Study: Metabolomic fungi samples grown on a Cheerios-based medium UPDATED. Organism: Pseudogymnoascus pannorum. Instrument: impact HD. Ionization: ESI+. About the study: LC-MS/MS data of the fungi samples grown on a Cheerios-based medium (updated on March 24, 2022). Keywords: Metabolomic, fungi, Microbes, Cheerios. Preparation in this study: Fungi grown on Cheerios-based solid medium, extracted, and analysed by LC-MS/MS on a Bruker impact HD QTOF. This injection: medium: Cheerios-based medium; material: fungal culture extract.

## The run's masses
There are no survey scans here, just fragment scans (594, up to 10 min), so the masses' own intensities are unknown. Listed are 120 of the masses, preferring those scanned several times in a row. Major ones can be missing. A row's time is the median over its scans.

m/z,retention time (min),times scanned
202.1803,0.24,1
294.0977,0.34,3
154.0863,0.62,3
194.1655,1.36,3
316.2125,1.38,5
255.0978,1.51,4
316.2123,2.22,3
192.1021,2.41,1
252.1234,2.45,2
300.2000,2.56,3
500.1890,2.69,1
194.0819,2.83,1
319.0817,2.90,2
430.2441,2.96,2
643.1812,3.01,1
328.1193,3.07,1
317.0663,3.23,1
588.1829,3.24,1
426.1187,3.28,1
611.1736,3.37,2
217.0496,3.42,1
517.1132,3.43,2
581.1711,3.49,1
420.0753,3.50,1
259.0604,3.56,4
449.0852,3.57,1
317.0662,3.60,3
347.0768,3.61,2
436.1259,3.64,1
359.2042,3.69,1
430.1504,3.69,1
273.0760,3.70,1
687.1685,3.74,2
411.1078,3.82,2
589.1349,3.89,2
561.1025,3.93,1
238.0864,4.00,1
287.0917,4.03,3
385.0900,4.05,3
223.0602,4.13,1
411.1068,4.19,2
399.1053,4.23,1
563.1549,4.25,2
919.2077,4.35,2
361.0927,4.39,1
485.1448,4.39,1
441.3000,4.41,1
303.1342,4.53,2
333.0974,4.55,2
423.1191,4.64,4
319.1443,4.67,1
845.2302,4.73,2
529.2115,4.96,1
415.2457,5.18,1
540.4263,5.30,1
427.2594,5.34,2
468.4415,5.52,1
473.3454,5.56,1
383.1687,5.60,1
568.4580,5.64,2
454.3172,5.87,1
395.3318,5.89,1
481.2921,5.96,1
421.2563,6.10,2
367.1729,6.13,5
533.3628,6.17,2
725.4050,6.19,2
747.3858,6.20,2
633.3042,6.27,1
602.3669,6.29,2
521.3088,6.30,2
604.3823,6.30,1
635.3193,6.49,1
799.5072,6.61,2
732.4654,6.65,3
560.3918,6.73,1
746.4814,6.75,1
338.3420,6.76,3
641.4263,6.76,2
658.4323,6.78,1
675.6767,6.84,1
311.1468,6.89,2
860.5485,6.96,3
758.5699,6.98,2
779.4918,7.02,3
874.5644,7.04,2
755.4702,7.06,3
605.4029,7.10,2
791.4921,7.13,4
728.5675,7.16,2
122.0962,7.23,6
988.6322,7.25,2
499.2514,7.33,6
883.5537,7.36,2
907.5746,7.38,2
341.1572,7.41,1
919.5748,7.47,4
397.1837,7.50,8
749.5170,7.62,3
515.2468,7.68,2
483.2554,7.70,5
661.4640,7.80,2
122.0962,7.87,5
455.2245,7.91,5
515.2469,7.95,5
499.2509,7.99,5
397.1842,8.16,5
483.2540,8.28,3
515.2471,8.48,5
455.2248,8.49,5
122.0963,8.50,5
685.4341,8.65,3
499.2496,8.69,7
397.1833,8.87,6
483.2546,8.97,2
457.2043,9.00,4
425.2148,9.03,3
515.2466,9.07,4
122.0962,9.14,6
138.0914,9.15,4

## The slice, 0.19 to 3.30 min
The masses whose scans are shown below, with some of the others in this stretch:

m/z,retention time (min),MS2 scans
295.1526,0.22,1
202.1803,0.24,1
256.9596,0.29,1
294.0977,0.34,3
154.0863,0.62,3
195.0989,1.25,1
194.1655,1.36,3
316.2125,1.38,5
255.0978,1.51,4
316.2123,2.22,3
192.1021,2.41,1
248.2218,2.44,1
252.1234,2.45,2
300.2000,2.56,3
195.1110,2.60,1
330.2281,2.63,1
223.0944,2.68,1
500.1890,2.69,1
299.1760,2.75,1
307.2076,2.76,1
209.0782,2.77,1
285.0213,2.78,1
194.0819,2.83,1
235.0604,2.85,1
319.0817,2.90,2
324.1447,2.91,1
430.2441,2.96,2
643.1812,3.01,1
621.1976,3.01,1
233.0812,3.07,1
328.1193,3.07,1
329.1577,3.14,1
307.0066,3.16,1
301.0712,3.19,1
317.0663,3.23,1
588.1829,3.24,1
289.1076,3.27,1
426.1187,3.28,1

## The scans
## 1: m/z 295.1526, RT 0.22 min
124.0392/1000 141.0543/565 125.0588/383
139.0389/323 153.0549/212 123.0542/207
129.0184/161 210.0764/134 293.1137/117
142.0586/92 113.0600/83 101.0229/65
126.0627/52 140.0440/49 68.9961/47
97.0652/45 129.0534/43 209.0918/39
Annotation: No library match. No formula scored well. Fragments with one fitting formula: 153.0549 C8H9O3+, 101.0229 C4H5O3+.

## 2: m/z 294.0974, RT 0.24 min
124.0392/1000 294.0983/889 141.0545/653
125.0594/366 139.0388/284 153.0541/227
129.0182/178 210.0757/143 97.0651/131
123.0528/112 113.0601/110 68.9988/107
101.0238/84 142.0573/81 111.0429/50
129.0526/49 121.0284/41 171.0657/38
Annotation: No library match. Candidate ion formulas, none certain: C14H16NO6+, score 0.87. Top candidate: [M+H]+ of C14H15NO6. If C14H16NO6+: fragments: 210.0757 C10H12NO4+, 153.0541 C8H9O3+, 141.0545 C7H9O3+, 139.0388 C7H7O3+, 129.0182 C5H5O4+, 125.0594 C7H9O2+, 124.0392 C6H6NO2+, 121.0284 C7H5O2+, 113.0601 C6H9O2+, 111.0429 C6H7O2+, 101.0238 C4H5O3+, 97.0651 C6H9O+.

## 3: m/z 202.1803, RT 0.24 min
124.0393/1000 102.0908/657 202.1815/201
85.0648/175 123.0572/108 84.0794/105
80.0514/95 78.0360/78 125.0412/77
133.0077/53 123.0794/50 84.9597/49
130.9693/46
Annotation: Best ion formula, uncertain: C11H24NO2+.

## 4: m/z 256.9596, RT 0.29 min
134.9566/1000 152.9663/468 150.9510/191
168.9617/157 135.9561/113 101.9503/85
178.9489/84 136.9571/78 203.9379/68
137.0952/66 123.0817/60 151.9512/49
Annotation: Reads as inorganic or metal-containing ion.

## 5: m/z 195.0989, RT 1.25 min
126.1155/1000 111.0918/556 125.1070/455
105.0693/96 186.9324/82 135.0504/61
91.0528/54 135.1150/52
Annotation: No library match. No formula scored well. Fragments with one fitting formula: 125.1070 C7H13N2+.

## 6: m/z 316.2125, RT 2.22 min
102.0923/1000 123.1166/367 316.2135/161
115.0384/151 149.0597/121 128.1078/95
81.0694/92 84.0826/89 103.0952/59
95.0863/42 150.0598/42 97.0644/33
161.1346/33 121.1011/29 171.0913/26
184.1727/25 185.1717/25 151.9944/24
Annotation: Likely formula C16H29NO5 ([M+H]+, ion C16H30NO5+). Likely class: Fatty Acyls.
Peak formulas, by exact mass: 316.2135 C16H30NO5+ (precursor); 149.0597 C9H9O2+; 128.1078 C7H14NO+; 123.1166 C9H15+; 115.0384 C5H7O3+; 102.0923 C5H12NO+; 95.0863 C7H11+; 81.0694 C6H9+
Structure candidates for C16H29NO5 [M+H]+, most likely first: COC(=O)CCC(=O)OCCN1C(C)(C)CC(O)CC1(C)C 0.11; CC1(C)CC(OC(=O)CCCC(=O)O)CC(C)(C)N1CCO (in silico) 0.03; COC(=O)CCC(=O)OC1CC(C)(C)N(CCO)C(C)(C)C1 (in silico) 0.03; none of these 0.83

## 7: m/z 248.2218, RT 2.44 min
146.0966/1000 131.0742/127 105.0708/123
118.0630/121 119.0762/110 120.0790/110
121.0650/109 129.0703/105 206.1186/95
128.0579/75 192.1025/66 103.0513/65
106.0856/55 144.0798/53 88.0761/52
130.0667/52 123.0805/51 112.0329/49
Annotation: Composition C13H30NO3+; not identified further. This scan alone may not settle the call. Some main peaks are unassigned, so the spectrum may be mixed.

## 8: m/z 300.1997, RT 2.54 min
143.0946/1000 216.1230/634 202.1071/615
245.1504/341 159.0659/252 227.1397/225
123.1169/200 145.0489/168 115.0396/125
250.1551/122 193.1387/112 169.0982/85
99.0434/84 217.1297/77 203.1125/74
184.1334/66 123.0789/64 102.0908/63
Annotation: Best ion formula, uncertain: C12H30NO7+. This spectrum alone may not be enough to confirm it.
Peak formulas, by exact mass: 216.1230 C10H18NO4+; 202.1071 C9H16NO4+; 184.1334 C10H18NO2+; 159.0659 C7H11O4+; 145.0489 C6H9O4+; 123.1169 C9H15+; 115.0396 C5H7O3+; 99.0434 C5H7O2+

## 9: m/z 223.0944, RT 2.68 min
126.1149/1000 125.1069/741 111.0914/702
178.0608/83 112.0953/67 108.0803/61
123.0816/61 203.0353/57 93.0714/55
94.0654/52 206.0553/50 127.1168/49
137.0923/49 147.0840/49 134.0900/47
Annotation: Best ion formula, uncertain: C10H16NaO4+. This scan alone may not settle the call. Some main peaks are unassigned, so the spectrum may be mixed.

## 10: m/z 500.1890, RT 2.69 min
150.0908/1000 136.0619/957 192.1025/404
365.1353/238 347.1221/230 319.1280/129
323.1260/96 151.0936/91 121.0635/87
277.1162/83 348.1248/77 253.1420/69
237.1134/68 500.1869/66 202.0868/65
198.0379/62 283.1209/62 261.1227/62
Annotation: Likely formula C22H25N7O7 ([M+H]+, ion C22H26N7O7+).
Peak formulas, by exact mass: 500.1869 C22H26N7O7+ (precursor); 261.1227 C14H17N2O3+; 202.0868 C12H12NO2+; 192.1025 C11H14NO2+; 150.0908 C9H12NO+; 136.0619 C5H6N5+
Structure candidates for C22H25N7O7 [M+H]+, most likely first: COc1ccc(CC(NC(C)=O)C(=O)NC2C(C(=O)O)OC(n3cnc4c(N)ncnc43)C2O)cc1 (in silico) 0.18; none of these 0.82

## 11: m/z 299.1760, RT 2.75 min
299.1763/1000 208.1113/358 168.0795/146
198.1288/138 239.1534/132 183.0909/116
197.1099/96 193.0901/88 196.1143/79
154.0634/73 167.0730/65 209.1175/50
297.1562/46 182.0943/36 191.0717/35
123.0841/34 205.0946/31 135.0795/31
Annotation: Composition C18H23N2O2+; not identified further. Likely class: Ergoline and derivatives.
Peak formulas, by exact mass: 299.1763 C18H23N2O2+ (precursor); 239.1534 C16H19N2+ (C2H4O2 lost); 208.1113 C15H14N+ (C3H9NO2 lost); 198.1288 C14H16N+; 183.0909 C12H11N2+; 168.0795 C12H10N+; 167.0730 C12H9N+•; 135.0795 C9H11O+

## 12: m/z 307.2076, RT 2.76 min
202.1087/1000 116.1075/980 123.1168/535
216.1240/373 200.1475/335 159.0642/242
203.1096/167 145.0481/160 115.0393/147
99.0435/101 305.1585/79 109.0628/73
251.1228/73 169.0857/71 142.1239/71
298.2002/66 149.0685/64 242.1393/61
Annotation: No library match. No formula scored well. Fragments with one fitting formula: 123.1168 C9H15+, 116.1075 C6H14NO+.

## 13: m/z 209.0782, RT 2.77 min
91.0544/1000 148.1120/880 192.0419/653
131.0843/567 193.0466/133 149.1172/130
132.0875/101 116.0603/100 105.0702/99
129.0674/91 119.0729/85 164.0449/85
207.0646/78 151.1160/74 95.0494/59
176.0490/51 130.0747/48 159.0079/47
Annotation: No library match. No formula scored well.

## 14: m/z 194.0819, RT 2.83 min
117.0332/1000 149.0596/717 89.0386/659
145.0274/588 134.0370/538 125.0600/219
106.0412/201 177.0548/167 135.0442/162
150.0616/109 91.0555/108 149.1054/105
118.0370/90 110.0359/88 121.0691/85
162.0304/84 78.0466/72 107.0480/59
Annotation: C10H11NO3, [M+H]+: Ferulamide or an isomer (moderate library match). COc1cc(C=CC(N)=O)ccc1O.
Peak formulas, by exact mass: 177.0548 C10H9O3+ (NH3 lost); 149.0596 C9H9O2+ (CH3NO lost); 145.0274 C9H5O2+; 135.0442 C8H7O2+ (C2H5NO lost); 134.0370 C8H6O2+•; 117.0332 C8H5O+ (C2H7NO2 lost); 106.0412 C7H6O+•; 89.0386 C7H5+

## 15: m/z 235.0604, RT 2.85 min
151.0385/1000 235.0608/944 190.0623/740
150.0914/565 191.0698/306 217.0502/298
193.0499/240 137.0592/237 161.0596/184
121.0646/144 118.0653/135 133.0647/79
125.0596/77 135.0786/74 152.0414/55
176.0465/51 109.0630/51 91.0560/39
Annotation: Likely formula C12H10O5 ([M+H]+, ion C12H11O5+).
Peak formulas, by exact mass: 235.0608 C12H11O5+ (precursor); 217.0502 C12H9O4+ (H2O lost); 193.0499 C10H9O4+ (C2H2O lost); 191.0698 C11H11O3+ (CO2 lost); 190.0623 C11H10O3+•; 161.0596 C10H9O2+ (C2H2O3 lost); 151.0385 C8H7O3+ (C4H4O2 lost); 133.0647 C9H9O+; 121.0646 C8H9O+
Structure candidates for C12H10O5 [M+H]+, most likely first: COc1ccc2c(CC(=O)O)cc(=O)oc2c1 0.21; none of these 0.79

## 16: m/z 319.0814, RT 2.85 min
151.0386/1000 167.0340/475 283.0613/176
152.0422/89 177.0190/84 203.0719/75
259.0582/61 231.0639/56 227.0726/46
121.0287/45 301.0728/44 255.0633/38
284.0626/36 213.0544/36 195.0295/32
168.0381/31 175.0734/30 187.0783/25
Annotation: Likely formula C16H14O7 ([M+H]+, ion C16H15O7+).
Peak formulas, by exact mass: 283.0613 C16H11O5+ (2 H2O lost); 259.0582 C14H11O5+ (C2H4O2 lost); 231.0639 C13H11O4+ (C3H4O3 lost); 177.0190 C9H5O4+; 167.0340 C8H7O4+; 151.0386 C8H7O3+; 121.0287 C7H5O2+
Structure candidates for C16H14O7 [M+H]+, most likely first: Octoketide 4b, Cc1cc(O)cc2c1C(=O)CC(O)(Cc1cc(=O)cc(O)o1)O2 0.29; Cc1cc(O)cc(O)c1C(=O)Cc1cc(O)cc(O)c1C(=O)O (in silico) 0.07; none of these 0.64

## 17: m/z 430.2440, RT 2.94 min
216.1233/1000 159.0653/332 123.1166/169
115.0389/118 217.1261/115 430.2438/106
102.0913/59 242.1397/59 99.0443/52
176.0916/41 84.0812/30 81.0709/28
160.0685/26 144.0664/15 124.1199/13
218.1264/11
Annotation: [M+H]+ of C21H35NO8, probably COC(=O)CCC(=O)OCCN1C(C)(C)CC(OC(=O)CCC(=O)OC)CC1(C)C. Likely class: Carboxylic acids and derivatives.
Peak formulas, by exact mass: 430.2438 C21H36NO8+ (precursor); 242.1397 C12H20NO4+; 216.1233 C10H18NO4+; 176.0916 C7H14NO4+; 159.0653 C7H11O4+ from *CCOC(=O)CCC(=O)OC; 123.1166 C9H15+; 115.0389 C5H7O3+ from *C(=O)CCC(=O)OC; 102.0913 C5H12NO+; 99.0443 C5H7O2+
Structure candidates for C21H35NO8 [M+H]+, most likely first: COC(=O)CCC(=O)OCCN1C(C)(C)CC(OC(=O)CCC(=O)OC)CC1(C)C 0.78; none of these 0.22

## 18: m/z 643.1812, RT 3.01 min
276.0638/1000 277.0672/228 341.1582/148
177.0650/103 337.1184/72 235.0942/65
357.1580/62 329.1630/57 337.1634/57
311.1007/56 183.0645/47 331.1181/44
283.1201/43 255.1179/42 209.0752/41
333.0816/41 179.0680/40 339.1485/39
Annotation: Best ion formula, uncertain: C34H28N4NaO8+. Another ion of the same compound would help confirm this.
Peak formulas, by exact mass: 209.0752 C6H13N2O6+; 179.0680 C8H12NaO3+; 177.0650 C9H9N2O2+

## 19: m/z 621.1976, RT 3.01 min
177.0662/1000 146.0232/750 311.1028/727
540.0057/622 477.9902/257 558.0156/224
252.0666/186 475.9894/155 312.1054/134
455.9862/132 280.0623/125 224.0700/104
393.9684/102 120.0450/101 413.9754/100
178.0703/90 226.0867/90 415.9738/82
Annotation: Best ion formula, uncertain: C34H29N4O8+.
Peak formulas, by exact mass: 311.1028 C17H15N2O4+; 252.0666 C15H10NO3+; 226.0867 C14H12NO2+; 224.0700 C14H10NO2+; 177.0662 C9H9N2O2+; 120.0450 C7H6NO+

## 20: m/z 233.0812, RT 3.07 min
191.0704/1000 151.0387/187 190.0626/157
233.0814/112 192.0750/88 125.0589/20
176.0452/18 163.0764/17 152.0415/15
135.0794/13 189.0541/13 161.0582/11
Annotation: Likely formula C13H12O4 ([M+H]+, ion C13H13O4+).
Peak formulas, by exact mass: 233.0814 C13H13O4+ (precursor); 191.0704 C11H11O3+ (C2H2O lost); 190.0626 C11H10O3+•; 151.0387 C8H7O3+ (C5H6O lost)
Structure candidates for C13H12O4 [M+H]+, most likely first: Aloesone, CC(=O)Cc1cc(=O)c2c(C)cc(O)cc2o1 0.22; 2-acetonyl-5-hydroxy-7-methyl chromone, CC(=O)Cc1cc(=O)c2c(O)cc(C)cc2o1 0.06; none of these 0.72

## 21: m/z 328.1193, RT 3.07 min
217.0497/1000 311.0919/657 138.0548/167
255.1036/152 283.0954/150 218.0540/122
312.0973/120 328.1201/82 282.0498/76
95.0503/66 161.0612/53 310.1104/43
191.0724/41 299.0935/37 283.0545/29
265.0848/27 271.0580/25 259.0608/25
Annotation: Likely formula C18H17NO5 ([M+H]+, ion C18H18NO5+).
Peak formulas, by exact mass: 328.1201 C18H18NO5+ (precursor); 311.0919 C18H15O5+ (NH3 lost); 283.0954 C17H15O4+ (CH3NO lost); 217.0497 C12H9O4+; 138.0548 C7H8NO2+

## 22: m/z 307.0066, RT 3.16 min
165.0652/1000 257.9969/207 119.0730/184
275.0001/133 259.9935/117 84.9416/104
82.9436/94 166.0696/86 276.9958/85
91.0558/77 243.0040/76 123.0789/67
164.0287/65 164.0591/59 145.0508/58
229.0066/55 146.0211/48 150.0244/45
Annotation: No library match. Candidate ion formulas, none certain: C11H13Cl2N2O2S+, score 0.28.

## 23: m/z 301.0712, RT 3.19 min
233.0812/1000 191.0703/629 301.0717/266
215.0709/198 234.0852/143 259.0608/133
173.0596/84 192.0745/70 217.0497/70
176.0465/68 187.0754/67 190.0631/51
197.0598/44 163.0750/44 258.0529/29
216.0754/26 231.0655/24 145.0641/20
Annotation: Composition C16H13O6+; not identified further.
Peak formulas, by exact mass: 301.0717 C16H13O6+ (precursor); 259.0608 C14H11O5+ (C2H2O lost); 217.0497 C12H9O4+ (C4H4O2 lost); 215.0709 C13H11O3+ (C3H2O3 lost); 197.0598 C13H9O2+; 187.0754 C12H11O2+; 173.0596 C11H9O2+

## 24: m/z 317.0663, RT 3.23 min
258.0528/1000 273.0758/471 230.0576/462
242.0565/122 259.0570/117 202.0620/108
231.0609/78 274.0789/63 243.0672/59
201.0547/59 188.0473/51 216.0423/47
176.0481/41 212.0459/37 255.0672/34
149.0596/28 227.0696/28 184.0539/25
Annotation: Composition C16H13O7+; not identified further.
Peak formulas, by exact mass: 273.0758 C15H13O5+ (CO2 lost); 258.0528 C14H10O5+•; 242.0565 C14H10O4+•; 230.0576 C13H10O4+•; 202.0620 C12H10O3+•; 201.0547 C12H9O3+

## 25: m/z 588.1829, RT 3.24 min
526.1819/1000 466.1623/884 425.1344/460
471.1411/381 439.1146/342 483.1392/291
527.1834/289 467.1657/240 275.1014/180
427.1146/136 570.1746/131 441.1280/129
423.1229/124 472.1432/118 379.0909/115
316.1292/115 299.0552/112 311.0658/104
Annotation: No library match. Candidate ion formulas, none certain: C27H30N3O12+, score 0.31.

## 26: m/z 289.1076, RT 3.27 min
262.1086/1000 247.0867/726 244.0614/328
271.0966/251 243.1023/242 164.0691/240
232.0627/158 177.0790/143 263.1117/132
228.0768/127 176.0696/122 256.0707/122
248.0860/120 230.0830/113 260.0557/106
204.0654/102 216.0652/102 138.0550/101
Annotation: Probably not a sample metabolite as such: calcium adduct ion, CaC11H20N3O2Na+.

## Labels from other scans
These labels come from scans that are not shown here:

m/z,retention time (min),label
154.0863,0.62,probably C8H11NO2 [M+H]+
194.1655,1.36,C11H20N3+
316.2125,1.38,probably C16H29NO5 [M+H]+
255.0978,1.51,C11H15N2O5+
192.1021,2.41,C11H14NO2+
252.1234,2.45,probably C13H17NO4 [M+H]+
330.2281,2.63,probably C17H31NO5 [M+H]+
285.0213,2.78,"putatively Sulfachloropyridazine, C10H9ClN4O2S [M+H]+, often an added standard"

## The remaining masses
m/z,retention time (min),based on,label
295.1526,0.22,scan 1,unknown
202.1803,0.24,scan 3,tentatively C11H24NO2+
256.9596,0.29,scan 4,probably an inorganic or metal-containing ion
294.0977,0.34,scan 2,unknown
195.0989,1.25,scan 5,unknown
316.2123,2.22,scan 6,probably C16H29NO5 [M+H]+
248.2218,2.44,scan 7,probably C13H30NO3+ (the spectrum may be mixed)
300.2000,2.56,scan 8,tentatively C12H30NO7+
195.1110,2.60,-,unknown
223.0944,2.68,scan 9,tentatively C10H16NaO4+ (the spectrum may be mixed)
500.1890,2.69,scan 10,probably C22H25N7O7 [M+H]+
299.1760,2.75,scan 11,C18H23N2O2+
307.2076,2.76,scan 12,unknown
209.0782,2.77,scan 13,unknown
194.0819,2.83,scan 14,"tentatively Ferulamide or an isomer, C10H11NO3 [M+H]+"
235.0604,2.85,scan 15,probably C12H10O5 [M+H]+
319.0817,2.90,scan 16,probably C16H14O7 [M+H]+
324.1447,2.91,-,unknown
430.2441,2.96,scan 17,"likely COC(=O)CCC(=O)OCCN1C(C)(C)CC(OC(=O)CCC(=O)OC)CC1(C)C, C21H35NO8 [M+H]+, usually a lab contaminant"
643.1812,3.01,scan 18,tentatively C34H28N4NaO8+
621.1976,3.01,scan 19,tentatively C34H29N4O8+
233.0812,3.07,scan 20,probably C13H12O4 [M+H]+
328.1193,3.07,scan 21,probably C18H17NO5 [M+H]+
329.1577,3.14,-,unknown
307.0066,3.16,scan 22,unknown
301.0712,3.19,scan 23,C16H13O6+
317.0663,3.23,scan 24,C16H13O7+
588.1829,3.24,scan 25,unknown
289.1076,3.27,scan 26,probably a calcium adduct ion
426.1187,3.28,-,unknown